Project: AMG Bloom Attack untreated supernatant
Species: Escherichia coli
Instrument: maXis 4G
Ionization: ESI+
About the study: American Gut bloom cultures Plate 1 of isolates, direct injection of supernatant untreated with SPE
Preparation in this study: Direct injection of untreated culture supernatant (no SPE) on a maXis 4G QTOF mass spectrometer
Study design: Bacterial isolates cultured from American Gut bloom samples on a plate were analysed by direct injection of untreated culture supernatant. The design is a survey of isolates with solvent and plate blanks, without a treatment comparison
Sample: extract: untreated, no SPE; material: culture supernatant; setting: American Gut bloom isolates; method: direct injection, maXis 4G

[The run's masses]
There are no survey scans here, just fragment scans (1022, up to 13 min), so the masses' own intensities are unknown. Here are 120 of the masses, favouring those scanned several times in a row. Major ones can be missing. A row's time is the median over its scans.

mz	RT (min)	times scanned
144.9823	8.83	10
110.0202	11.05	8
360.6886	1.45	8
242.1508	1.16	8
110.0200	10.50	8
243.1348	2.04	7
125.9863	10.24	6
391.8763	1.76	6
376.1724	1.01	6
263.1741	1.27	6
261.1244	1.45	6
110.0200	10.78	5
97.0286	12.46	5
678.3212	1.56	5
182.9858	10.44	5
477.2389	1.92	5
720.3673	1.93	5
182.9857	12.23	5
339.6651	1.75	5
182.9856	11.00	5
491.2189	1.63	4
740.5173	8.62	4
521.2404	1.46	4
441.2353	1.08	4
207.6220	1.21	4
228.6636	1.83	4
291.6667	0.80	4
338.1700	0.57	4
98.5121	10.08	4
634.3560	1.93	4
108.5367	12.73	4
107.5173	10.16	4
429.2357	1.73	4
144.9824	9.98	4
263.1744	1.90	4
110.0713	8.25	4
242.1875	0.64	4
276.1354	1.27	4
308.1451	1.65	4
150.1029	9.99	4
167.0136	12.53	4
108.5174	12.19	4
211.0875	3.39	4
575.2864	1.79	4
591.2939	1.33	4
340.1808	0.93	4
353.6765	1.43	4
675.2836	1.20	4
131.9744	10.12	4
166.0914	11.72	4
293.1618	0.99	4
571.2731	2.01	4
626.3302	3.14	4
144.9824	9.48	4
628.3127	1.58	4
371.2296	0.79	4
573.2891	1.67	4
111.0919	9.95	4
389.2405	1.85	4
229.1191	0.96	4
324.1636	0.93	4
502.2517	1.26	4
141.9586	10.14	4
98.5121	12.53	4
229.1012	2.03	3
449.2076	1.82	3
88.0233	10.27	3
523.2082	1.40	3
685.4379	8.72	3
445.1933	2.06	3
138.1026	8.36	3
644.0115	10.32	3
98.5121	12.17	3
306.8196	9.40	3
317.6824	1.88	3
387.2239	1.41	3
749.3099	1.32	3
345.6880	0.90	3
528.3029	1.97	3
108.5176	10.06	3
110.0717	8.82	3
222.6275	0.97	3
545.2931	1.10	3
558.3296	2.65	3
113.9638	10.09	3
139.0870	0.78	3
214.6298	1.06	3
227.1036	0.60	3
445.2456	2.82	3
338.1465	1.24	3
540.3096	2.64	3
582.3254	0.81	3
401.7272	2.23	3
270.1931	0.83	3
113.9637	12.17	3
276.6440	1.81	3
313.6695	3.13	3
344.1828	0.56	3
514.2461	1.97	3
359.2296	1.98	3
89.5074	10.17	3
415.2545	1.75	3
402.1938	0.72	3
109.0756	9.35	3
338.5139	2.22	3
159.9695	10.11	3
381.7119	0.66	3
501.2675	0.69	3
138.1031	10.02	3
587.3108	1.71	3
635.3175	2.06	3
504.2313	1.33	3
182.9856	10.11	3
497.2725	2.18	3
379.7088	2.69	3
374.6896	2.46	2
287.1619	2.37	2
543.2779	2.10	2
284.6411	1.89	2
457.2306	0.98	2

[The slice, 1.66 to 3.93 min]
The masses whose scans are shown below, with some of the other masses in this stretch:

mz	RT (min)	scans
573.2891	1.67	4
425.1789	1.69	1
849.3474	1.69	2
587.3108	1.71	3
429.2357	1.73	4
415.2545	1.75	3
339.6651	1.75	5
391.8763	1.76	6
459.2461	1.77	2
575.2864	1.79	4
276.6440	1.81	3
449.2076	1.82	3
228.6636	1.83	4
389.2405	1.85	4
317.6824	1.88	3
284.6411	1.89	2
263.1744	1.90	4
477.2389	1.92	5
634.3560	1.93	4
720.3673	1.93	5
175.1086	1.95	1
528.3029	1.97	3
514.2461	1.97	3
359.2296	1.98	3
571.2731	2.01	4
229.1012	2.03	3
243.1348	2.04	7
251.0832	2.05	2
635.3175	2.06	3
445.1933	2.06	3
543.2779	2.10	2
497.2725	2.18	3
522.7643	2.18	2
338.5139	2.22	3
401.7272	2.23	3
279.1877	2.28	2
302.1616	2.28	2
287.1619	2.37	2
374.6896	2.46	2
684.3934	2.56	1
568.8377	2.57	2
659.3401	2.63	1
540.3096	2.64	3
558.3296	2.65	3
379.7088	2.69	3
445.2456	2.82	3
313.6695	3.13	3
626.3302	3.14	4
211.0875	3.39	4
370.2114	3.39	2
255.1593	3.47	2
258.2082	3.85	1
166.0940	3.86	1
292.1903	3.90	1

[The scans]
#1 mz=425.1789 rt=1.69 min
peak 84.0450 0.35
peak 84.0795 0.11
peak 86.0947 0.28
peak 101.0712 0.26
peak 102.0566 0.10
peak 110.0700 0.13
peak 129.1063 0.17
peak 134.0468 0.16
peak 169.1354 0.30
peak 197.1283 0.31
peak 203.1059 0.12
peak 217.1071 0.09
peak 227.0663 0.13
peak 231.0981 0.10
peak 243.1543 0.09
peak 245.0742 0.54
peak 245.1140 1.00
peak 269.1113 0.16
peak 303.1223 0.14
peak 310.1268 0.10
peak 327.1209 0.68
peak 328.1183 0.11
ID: Losses from the precursor: C6H12O6 to 245.1140, C12H20O10 to 101.0712. Small ions: 101.0712 C4H9N2O+, 84.0450 C4H6NO+. Formula: undetermined. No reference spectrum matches.

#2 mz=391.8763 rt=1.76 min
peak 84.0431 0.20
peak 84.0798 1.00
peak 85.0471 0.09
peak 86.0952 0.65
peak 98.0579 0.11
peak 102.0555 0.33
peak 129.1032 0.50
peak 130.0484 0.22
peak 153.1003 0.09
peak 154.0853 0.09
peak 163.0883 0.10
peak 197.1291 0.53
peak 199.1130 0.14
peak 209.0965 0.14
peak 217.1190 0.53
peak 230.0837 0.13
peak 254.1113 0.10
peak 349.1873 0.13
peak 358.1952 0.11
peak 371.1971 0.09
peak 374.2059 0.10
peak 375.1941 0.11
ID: Small ions: 129.1032 C6H13N2O+, 102.0555 C4H8NO2+, 84.0798 C5H10N+. Formula: undetermined. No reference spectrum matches.

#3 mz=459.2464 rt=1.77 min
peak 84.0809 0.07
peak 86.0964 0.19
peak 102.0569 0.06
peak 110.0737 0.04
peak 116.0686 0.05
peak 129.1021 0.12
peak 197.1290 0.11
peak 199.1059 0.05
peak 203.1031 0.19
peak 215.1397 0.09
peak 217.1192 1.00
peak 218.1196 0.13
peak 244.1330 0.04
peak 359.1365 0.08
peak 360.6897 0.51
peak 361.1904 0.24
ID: C20H35N4O8+; most likely C20H34N4O8 as [M+H]+. No structure assigned.
Assigned peaks:
  84.0809 C5H10N+
  86.0964 C5H12N+
  129.1021 C6H13N2O+
  197.1290 C10H17N2O2+
  203.1031 C8H15N2O4+
  215.1397 C10H19N2O3+
  217.1192 C9H17N2O4+
  244.1330 C15H18NO2+
Possible structures for C20H34N4O8 [M+H]+ (probability):
  CCC(C)C(NC(=O)C(N)CCC(=O)O)C(=O)N1CCCC1C(=O)NC(C(=O)O)C(C)O (in silico) 0.09
  CC(C)CC(NC(=O)C(N)CCC(=O)O)C(=O)N1CCCC1C(=O)NC(C(=O)O)C(C)O (in silico) 0.03
  not listed 0.88

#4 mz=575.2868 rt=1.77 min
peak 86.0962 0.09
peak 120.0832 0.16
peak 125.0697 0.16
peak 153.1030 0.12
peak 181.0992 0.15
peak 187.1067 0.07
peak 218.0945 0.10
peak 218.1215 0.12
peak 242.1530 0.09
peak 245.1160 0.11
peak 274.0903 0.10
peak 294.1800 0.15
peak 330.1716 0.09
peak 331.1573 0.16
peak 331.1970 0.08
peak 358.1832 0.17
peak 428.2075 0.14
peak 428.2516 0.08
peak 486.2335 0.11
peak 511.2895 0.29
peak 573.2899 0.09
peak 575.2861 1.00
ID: Tentative composition C27H39N6O8+. Class: Polypeptides. This scan alone may not settle the call.
Assigned peaks:
  86.0962 C5H12N+
  153.1030 C8H13N2O+
  218.0945 C13H14O3+•
  274.0903 C9H14N4O6+•
  330.1716 C19H24NO4+
  331.1573 C8H23N6O8+
  331.1970 C14H27N4O5+
  428.2516 C19H34N5O6+
  486.2335 C24H32N5O6+
  575.2861 C27H39N6O8+ precursor

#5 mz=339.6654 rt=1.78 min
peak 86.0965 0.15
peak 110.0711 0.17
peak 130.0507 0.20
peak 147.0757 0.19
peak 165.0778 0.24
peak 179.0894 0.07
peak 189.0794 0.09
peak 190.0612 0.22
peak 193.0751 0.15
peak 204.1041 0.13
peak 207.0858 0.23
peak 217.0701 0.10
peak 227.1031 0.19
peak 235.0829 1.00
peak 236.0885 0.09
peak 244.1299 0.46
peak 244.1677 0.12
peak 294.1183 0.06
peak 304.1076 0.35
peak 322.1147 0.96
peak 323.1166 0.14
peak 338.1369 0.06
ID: Small ions: 130.0507 C5H8NO3+, 86.0965 C5H12N+. Formula: undetermined. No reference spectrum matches.

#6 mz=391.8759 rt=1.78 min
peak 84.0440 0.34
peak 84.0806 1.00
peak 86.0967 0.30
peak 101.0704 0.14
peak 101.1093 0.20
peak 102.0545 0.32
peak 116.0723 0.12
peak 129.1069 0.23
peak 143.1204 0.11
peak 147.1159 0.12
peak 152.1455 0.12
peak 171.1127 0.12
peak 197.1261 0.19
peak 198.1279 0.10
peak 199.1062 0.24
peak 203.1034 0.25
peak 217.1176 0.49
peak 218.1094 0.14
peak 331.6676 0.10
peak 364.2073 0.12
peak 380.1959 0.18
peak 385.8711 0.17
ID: Small ions: 102.0545 C4H8NO2+, 101.0704 C4H9N2O+, 86.0967 C5H12N+, 84.0806 C5H10N+, 84.0440 C4H6NO+. Formula: undetermined. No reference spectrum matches.

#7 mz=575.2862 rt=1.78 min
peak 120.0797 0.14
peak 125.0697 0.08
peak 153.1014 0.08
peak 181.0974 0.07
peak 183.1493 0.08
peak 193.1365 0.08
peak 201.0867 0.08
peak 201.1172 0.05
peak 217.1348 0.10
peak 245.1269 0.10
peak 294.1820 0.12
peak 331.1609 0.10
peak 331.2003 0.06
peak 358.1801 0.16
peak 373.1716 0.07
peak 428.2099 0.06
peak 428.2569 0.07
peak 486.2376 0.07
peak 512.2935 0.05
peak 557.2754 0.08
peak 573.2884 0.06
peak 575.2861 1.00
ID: [M+H]+ of C27H38N6O8; a weak lead is NC(=O)CCC(NC(=O)C1CCCN1C(=O)C1CCCN1C(=O)C(N)Cc1ccccc1)C(=O)NC(CO)C(=O)O or something close to it. Class: Polypeptides. This scan alone may not settle the call.
Assigned peaks:
  153.1014 C8H13N2O+
  181.0974 C9H13N2O2+
  183.1493 C10H19N2O+
  201.0867 C8H13N2O4+
  217.1348 C13H17N2O+
  294.1820 C15H24N3O3+
  331.1609 C13H23N4O6+
  358.1801 C24H24NO2+
  373.1716 C15H25N4O7+
  428.2569 C24H34N3O4+
  557.2754 C27H37N6O7+
  575.2861 C27H39N6O8+ precursor

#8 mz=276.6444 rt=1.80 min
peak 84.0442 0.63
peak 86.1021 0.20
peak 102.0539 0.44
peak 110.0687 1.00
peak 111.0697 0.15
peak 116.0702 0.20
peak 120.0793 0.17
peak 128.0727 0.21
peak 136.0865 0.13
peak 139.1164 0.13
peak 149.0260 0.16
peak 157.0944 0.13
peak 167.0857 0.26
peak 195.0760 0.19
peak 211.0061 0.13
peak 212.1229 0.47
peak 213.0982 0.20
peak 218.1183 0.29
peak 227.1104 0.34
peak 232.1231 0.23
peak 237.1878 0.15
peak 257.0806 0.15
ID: Formula: undetermined. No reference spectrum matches.

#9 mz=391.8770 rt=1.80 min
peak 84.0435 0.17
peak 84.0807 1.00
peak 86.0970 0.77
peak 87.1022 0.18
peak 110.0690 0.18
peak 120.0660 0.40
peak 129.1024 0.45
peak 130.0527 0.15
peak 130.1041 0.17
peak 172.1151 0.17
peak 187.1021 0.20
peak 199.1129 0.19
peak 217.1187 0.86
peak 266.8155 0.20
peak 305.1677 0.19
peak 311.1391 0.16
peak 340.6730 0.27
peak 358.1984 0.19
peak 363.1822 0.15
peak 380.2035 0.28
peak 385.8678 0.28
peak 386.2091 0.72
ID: Small ions: 120.0660 C4H10NO3+, 86.0970 C5H12N+, 84.0807 C5H10N+. Formula: undetermined. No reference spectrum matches.

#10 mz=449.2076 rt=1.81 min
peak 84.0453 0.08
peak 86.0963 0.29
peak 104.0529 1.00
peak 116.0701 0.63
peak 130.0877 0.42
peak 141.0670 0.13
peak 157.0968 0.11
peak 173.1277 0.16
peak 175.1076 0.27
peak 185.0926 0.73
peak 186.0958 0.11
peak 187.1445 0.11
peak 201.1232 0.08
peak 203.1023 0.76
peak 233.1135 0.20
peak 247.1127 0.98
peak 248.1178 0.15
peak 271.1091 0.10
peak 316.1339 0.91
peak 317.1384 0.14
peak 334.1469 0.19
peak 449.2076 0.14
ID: Likely CSCCC(NC(=O)C(NC(=O)C(N)C(C)O)C(C)O)C(=O)N1CCCC1C(=O)O or a close isomer (C18H32N4O7S, [M+H]+). Class: Carboxylic acids and derivatives.
Assigned peaks:
  84.0453 C4H6NO+
  86.0963 C5H12N+
  104.0529 C4H10NS+
  116.0701 C5H10NO2+
  141.0670 C6H9N2O2+
  157.0968 C7H13N2O2+
  173.1277 C8H17N2O2+
  175.1076 C7H15N2O3+
  185.0926 C8H13N2O3+
  187.1445 C9H19N2O2+
  201.1232 C9H17N2O3+
  203.1023 C8H15N2O4+
  233.1135 C9H17N2O5+
  247.1127 C10H19N2O3S+
  271.1091 C15H15N2O3+
  316.1339 C13H22N3O4S+
  449.2076 C18H33N4O7S+ precursor

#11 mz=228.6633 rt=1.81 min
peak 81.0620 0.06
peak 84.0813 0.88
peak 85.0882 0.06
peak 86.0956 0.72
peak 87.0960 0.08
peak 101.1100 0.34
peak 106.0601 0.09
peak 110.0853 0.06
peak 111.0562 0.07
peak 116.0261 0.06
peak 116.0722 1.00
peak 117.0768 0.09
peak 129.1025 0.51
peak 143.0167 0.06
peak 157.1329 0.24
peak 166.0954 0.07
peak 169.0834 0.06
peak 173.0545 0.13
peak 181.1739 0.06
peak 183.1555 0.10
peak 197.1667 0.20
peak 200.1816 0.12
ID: Formula: undetermined. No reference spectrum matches.

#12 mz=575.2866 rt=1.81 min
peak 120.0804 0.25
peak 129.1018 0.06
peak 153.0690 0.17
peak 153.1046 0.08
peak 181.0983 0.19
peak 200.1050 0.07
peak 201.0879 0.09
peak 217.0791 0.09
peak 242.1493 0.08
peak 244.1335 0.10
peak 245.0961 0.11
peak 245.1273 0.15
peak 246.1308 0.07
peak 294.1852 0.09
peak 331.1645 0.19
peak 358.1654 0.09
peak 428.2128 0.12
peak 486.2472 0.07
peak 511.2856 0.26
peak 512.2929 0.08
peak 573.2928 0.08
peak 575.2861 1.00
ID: Ion formula C27H39N6O8+; adduct and structure open. Class: Polypeptides. This scan alone may not settle the call.
Assigned peaks:
  120.0804 C8H10N+
  129.1018 C6H13N2O+
  153.0690 C12H9+
  181.0983 C9H13N2O2+
  242.1493 C11H20N3O3+
  244.1335 C15H18NO2+
  245.0961 C18H13O+
  294.1852 C20H24NO+
  331.1645 C18H23N2O4+
  358.1654 C20H24NO5+
  428.2128 C18H30N5O7+
  486.2472 C25H34N4O6+•
  575.2861 C27H39N6O8+ precursor

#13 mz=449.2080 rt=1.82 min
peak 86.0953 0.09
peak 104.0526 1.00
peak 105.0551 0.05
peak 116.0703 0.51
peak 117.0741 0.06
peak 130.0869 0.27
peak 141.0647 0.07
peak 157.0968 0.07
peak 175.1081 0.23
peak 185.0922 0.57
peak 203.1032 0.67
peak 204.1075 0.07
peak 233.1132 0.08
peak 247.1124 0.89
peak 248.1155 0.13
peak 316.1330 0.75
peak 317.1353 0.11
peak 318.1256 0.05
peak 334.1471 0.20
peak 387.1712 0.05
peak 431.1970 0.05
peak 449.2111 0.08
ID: Likely CSCCC(NC(=O)C(NC(=O)C(N)C(C)O)C(C)O)C(=O)N1CCCC1C(=O)O or a close isomer (C18H32N4O7S, [M+H]+). Class: Carboxylic acids and derivatives.
Assigned peaks:
  104.0526 C4H10NS+
  116.0703 C5H10NO2+
  130.0869 C6H12NO2+
  157.0968 C7H13N2O2+
  175.1081 C7H15N2O3+
  185.0922 C8H13N2O3+
  203.1032 C8H15N2O4+
  233.1132 C9H17N2O5+
  247.1124 C10H19N2O3S+
  316.1330 C13H22N3O4S+
  318.1256 C16H20N3O2S+
  387.1712 C16H27N4O5S+
  431.1970 C18H31N4O6S+
  449.2111 C18H33N4O7S+ precursor

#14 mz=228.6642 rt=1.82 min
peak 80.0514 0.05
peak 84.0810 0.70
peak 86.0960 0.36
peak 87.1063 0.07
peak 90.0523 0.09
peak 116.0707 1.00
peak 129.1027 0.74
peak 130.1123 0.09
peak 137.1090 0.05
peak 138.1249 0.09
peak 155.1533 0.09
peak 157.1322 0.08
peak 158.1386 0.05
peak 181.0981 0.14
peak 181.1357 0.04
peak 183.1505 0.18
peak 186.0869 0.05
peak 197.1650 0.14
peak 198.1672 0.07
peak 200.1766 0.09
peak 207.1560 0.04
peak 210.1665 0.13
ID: Formula: undetermined. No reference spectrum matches.

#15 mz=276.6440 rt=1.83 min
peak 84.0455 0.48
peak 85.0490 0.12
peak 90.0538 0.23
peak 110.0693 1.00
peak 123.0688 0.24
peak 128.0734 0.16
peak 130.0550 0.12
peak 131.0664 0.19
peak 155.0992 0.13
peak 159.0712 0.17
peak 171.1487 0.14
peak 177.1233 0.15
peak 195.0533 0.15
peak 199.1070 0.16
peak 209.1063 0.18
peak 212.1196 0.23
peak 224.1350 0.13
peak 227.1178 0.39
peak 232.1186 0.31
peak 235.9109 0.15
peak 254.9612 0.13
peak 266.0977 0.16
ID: Formula: undetermined. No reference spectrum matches.

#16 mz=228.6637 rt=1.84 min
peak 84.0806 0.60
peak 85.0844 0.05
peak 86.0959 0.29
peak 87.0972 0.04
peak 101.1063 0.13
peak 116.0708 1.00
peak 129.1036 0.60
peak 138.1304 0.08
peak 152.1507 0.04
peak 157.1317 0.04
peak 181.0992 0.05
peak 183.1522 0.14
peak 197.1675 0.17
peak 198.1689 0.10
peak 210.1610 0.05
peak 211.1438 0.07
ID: Formula: undetermined. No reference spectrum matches.

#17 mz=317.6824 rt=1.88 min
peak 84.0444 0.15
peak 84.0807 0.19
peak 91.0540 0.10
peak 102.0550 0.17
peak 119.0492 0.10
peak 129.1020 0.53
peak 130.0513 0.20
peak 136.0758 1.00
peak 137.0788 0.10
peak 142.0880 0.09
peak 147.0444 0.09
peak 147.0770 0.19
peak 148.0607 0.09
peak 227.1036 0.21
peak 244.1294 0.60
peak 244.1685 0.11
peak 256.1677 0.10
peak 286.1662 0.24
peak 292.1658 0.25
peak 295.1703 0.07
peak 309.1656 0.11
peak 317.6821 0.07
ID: Small ions: 102.0550 C4H8NO2+, 91.0540 C7H7+, 84.0807 C5H10N+, 84.0444 C4H6NO+. Formula: undetermined. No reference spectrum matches.

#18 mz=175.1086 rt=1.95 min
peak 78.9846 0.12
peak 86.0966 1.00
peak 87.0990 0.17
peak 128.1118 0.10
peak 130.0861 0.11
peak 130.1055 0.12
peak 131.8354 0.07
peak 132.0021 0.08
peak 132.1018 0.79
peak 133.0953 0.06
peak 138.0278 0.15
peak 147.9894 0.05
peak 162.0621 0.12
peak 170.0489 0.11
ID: C7H15N2O3+; most likely C7H14N2O3 as [M+H]+. No structure assigned. Class: Carboxylic acids and derivatives.
Assigned peaks:
  86.0966 C5H12N+
  130.0861 C6H12NO2+
  132.1018 C6H14NO2+
Possible structures for C7H14N2O3 [M+H]+ (probability):
  CC(C)CC(NC(N)=O)C(=O)O 0.12
  2-(carbamoylamino)-3-methylpentanoic acid, CCC(C)C(NC(N)=O)C(=O)O 0.04
  not listed 0.84

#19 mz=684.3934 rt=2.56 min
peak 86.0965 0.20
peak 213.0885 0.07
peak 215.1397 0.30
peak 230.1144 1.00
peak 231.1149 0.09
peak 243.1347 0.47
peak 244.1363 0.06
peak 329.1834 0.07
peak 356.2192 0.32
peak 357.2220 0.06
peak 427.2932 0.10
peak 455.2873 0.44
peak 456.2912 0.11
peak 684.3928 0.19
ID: C31H54N7O10+; most likely C31H53N7O10 as [M+H]+. No structure assigned. Class: Carboxylic acids and derivatives.
Assigned peaks:
  86.0965 C5H12N+
  215.1397 C10H19N2O3+
  684.3928 C31H54N7O10+ precursor

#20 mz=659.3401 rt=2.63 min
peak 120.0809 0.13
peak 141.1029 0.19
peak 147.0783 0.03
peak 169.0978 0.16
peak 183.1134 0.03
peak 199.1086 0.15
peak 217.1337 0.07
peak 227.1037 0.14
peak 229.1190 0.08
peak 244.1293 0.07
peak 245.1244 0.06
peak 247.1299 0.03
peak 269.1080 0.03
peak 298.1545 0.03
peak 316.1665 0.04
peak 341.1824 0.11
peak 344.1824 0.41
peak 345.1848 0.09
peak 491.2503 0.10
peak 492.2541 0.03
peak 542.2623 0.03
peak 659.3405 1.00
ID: C32H47N6O9+; most likely C32H46N6O9 as [M+H]+. No structure assigned. Class: Carboxylic acids and derivatives.
Assigned peaks:
  120.0809 C8H10N+
  141.1029 C7H13N2O+
  169.0978 C8H13N2O2+
  183.1134 C9H15N2O2+
  199.1086 C9H15N2O3+
  217.1337 C13H17N2O+
  244.1293 C10H18N3O4+
  245.1244 C9H17N4O4+
  298.1545 C17H20N3O2+
  316.1665 C17H22N3O3+
  344.1824 C15H26N3O6+
  491.2503 C24H35N4O7+
  542.2623 C27H36N5O7+
  659.3405 C32H47N6O9+ precursor
Possible structures for C32H46N6O9 [M+H]+ (probability):
  CC(N)C(=O)N1CCCC1C(=O)NC(Cc1ccccc1)C(=O)N1CCCC1C(=O)NC(CCC(=O)O)C(=O)NC(C(=O)O)C(C)C (in silico) 0.23
  not listed 0.77

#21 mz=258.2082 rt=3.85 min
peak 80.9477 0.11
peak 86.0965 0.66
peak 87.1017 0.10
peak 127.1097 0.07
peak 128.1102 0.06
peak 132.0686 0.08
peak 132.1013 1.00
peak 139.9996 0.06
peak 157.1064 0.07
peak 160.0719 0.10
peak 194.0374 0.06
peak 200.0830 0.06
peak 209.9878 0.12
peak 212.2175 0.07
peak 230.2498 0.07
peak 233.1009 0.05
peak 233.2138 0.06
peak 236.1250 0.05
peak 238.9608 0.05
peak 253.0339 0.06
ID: C14H28NO3+; most likely C14H27NO3 as [M+H]+. No structure assigned. Class: Carboxylic acids and derivatives. This scan alone may not settle the call.
Assigned peaks:
  86.0965 C5H12N+
  132.1013 C6H14NO2+
Possible structures for C14H27NO3 [M+H]+ (probability):
  Leu-C8:0, CCCCCCCC(=O)NC(CC(C)C)C(=O)O 0.13
  2-(octanoylamino)hexanoic acid, CCCCCCCC(=O)NC(CCCC)C(=O)O 0.05
  not listed 0.82

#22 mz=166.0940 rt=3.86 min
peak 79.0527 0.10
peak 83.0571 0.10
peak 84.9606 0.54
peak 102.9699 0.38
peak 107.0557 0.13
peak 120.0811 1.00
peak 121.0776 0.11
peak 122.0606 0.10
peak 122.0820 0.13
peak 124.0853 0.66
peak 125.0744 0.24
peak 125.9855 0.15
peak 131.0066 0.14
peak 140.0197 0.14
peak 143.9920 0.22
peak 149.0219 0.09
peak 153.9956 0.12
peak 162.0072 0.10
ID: Small ions: 122.0820 C4H12NO3+. Formula: undetermined. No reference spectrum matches.

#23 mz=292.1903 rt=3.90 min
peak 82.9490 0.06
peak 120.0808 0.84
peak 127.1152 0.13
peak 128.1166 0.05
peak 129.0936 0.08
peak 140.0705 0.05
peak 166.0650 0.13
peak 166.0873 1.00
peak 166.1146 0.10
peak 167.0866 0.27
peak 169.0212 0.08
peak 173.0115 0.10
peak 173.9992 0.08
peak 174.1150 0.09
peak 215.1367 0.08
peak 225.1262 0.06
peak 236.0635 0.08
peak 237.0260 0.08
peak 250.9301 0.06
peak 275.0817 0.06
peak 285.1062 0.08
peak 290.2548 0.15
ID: Likely Phe-C8:0, CCCCCCCC(=O)NC(Cc1ccccc1)C(=O)O or a close isomer (C17H25NO3, [M+H]+). Class: Carboxylic acids and derivatives.
Assigned peaks:
  120.0808 C8H10N+
  140.0705 C7H10NO2+
  166.0873 C9H12NO2+
  225.1262 C16H17O+
Possible structures for C17H25NO3 [M+H]+ (probability):
  Phe-C8:0, CCCCCCCC(=O)NC(Cc1ccccc1)C(=O)O 0.43
  CC(C)CCCCC(=O)NC(Cc1ccccc1)C(=O)O (in silico) 0.03
  not listed 0.54

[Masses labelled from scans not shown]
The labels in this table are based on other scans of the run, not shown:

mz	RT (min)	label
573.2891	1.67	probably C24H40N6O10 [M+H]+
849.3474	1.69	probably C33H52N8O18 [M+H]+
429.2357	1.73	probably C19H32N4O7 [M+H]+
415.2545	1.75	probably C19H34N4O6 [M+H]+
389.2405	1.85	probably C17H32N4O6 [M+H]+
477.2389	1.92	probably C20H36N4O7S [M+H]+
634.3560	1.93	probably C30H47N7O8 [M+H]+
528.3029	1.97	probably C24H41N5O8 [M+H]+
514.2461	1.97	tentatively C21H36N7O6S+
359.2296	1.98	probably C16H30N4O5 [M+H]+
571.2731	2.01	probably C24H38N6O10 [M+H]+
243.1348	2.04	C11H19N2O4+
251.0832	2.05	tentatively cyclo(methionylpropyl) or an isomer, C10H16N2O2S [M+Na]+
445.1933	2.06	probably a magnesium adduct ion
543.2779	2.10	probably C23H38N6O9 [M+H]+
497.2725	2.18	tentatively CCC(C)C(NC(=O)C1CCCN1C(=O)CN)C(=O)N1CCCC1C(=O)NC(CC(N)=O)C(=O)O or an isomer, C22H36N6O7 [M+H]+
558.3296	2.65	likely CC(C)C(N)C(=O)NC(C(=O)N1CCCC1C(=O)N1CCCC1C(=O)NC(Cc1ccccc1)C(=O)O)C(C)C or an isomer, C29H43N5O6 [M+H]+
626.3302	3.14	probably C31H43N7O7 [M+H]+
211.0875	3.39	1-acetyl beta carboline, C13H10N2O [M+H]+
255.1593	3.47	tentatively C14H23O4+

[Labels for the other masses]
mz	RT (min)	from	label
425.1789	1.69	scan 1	unlabelled
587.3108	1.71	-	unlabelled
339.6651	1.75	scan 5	unlabelled
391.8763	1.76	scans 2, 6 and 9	unlabelled
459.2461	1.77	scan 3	probably C20H34N4O8 [M+H]+
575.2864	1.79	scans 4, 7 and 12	tentatively NC(=O)CCC(NC(=O)C1CCCN1C(=O)C1CCCN1C(=O)C(N)Cc1ccccc1)C(=O)NC(CO)C(=O)O or an isomer, C27H38N6O8 [M+H]+
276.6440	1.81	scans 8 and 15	unlabelled
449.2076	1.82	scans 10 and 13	likely CSCCC(NC(=O)C(NC(=O)C(N)C(C)O)C(C)O)C(=O)N1CCCC1C(=O)O or an isomer, C18H32N4O7S [M+H]+
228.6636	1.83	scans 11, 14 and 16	unlabelled
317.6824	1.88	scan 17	unlabelled
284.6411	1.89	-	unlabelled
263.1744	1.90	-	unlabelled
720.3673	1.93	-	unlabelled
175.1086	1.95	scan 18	probably C7H14N2O3 [M+H]+
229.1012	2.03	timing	probably [M+H]+ of the molecule that gives 251.0832 (tentatively cyclo(methionylpropyl) or an isomer)
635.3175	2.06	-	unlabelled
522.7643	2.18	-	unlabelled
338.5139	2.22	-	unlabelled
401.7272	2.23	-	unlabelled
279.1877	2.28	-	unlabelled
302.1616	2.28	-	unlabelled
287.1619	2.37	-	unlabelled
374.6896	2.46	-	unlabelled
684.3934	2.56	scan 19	probably C31H53N7O10 [M+H]+
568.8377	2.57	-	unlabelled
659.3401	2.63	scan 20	probably C32H46N6O9 [M+H]+
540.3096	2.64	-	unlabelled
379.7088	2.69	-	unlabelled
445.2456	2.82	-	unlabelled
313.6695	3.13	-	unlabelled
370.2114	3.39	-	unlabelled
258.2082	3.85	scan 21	probably C14H27NO3 [M+H]+
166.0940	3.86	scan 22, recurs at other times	unlabelled (perhaps background, or a peak's tail)
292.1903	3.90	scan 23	likely Phe-C8:0 or an isomer, C17H25NO3 [M+H]+

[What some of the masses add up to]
- At 2.05 min, 2 masses probably come from one molecule, tentatively cyclo(methionylpropyl) or an isomer (C10H16N2O2S): 251.0832 [M+Na]+ and 229.1012 [M+H]+.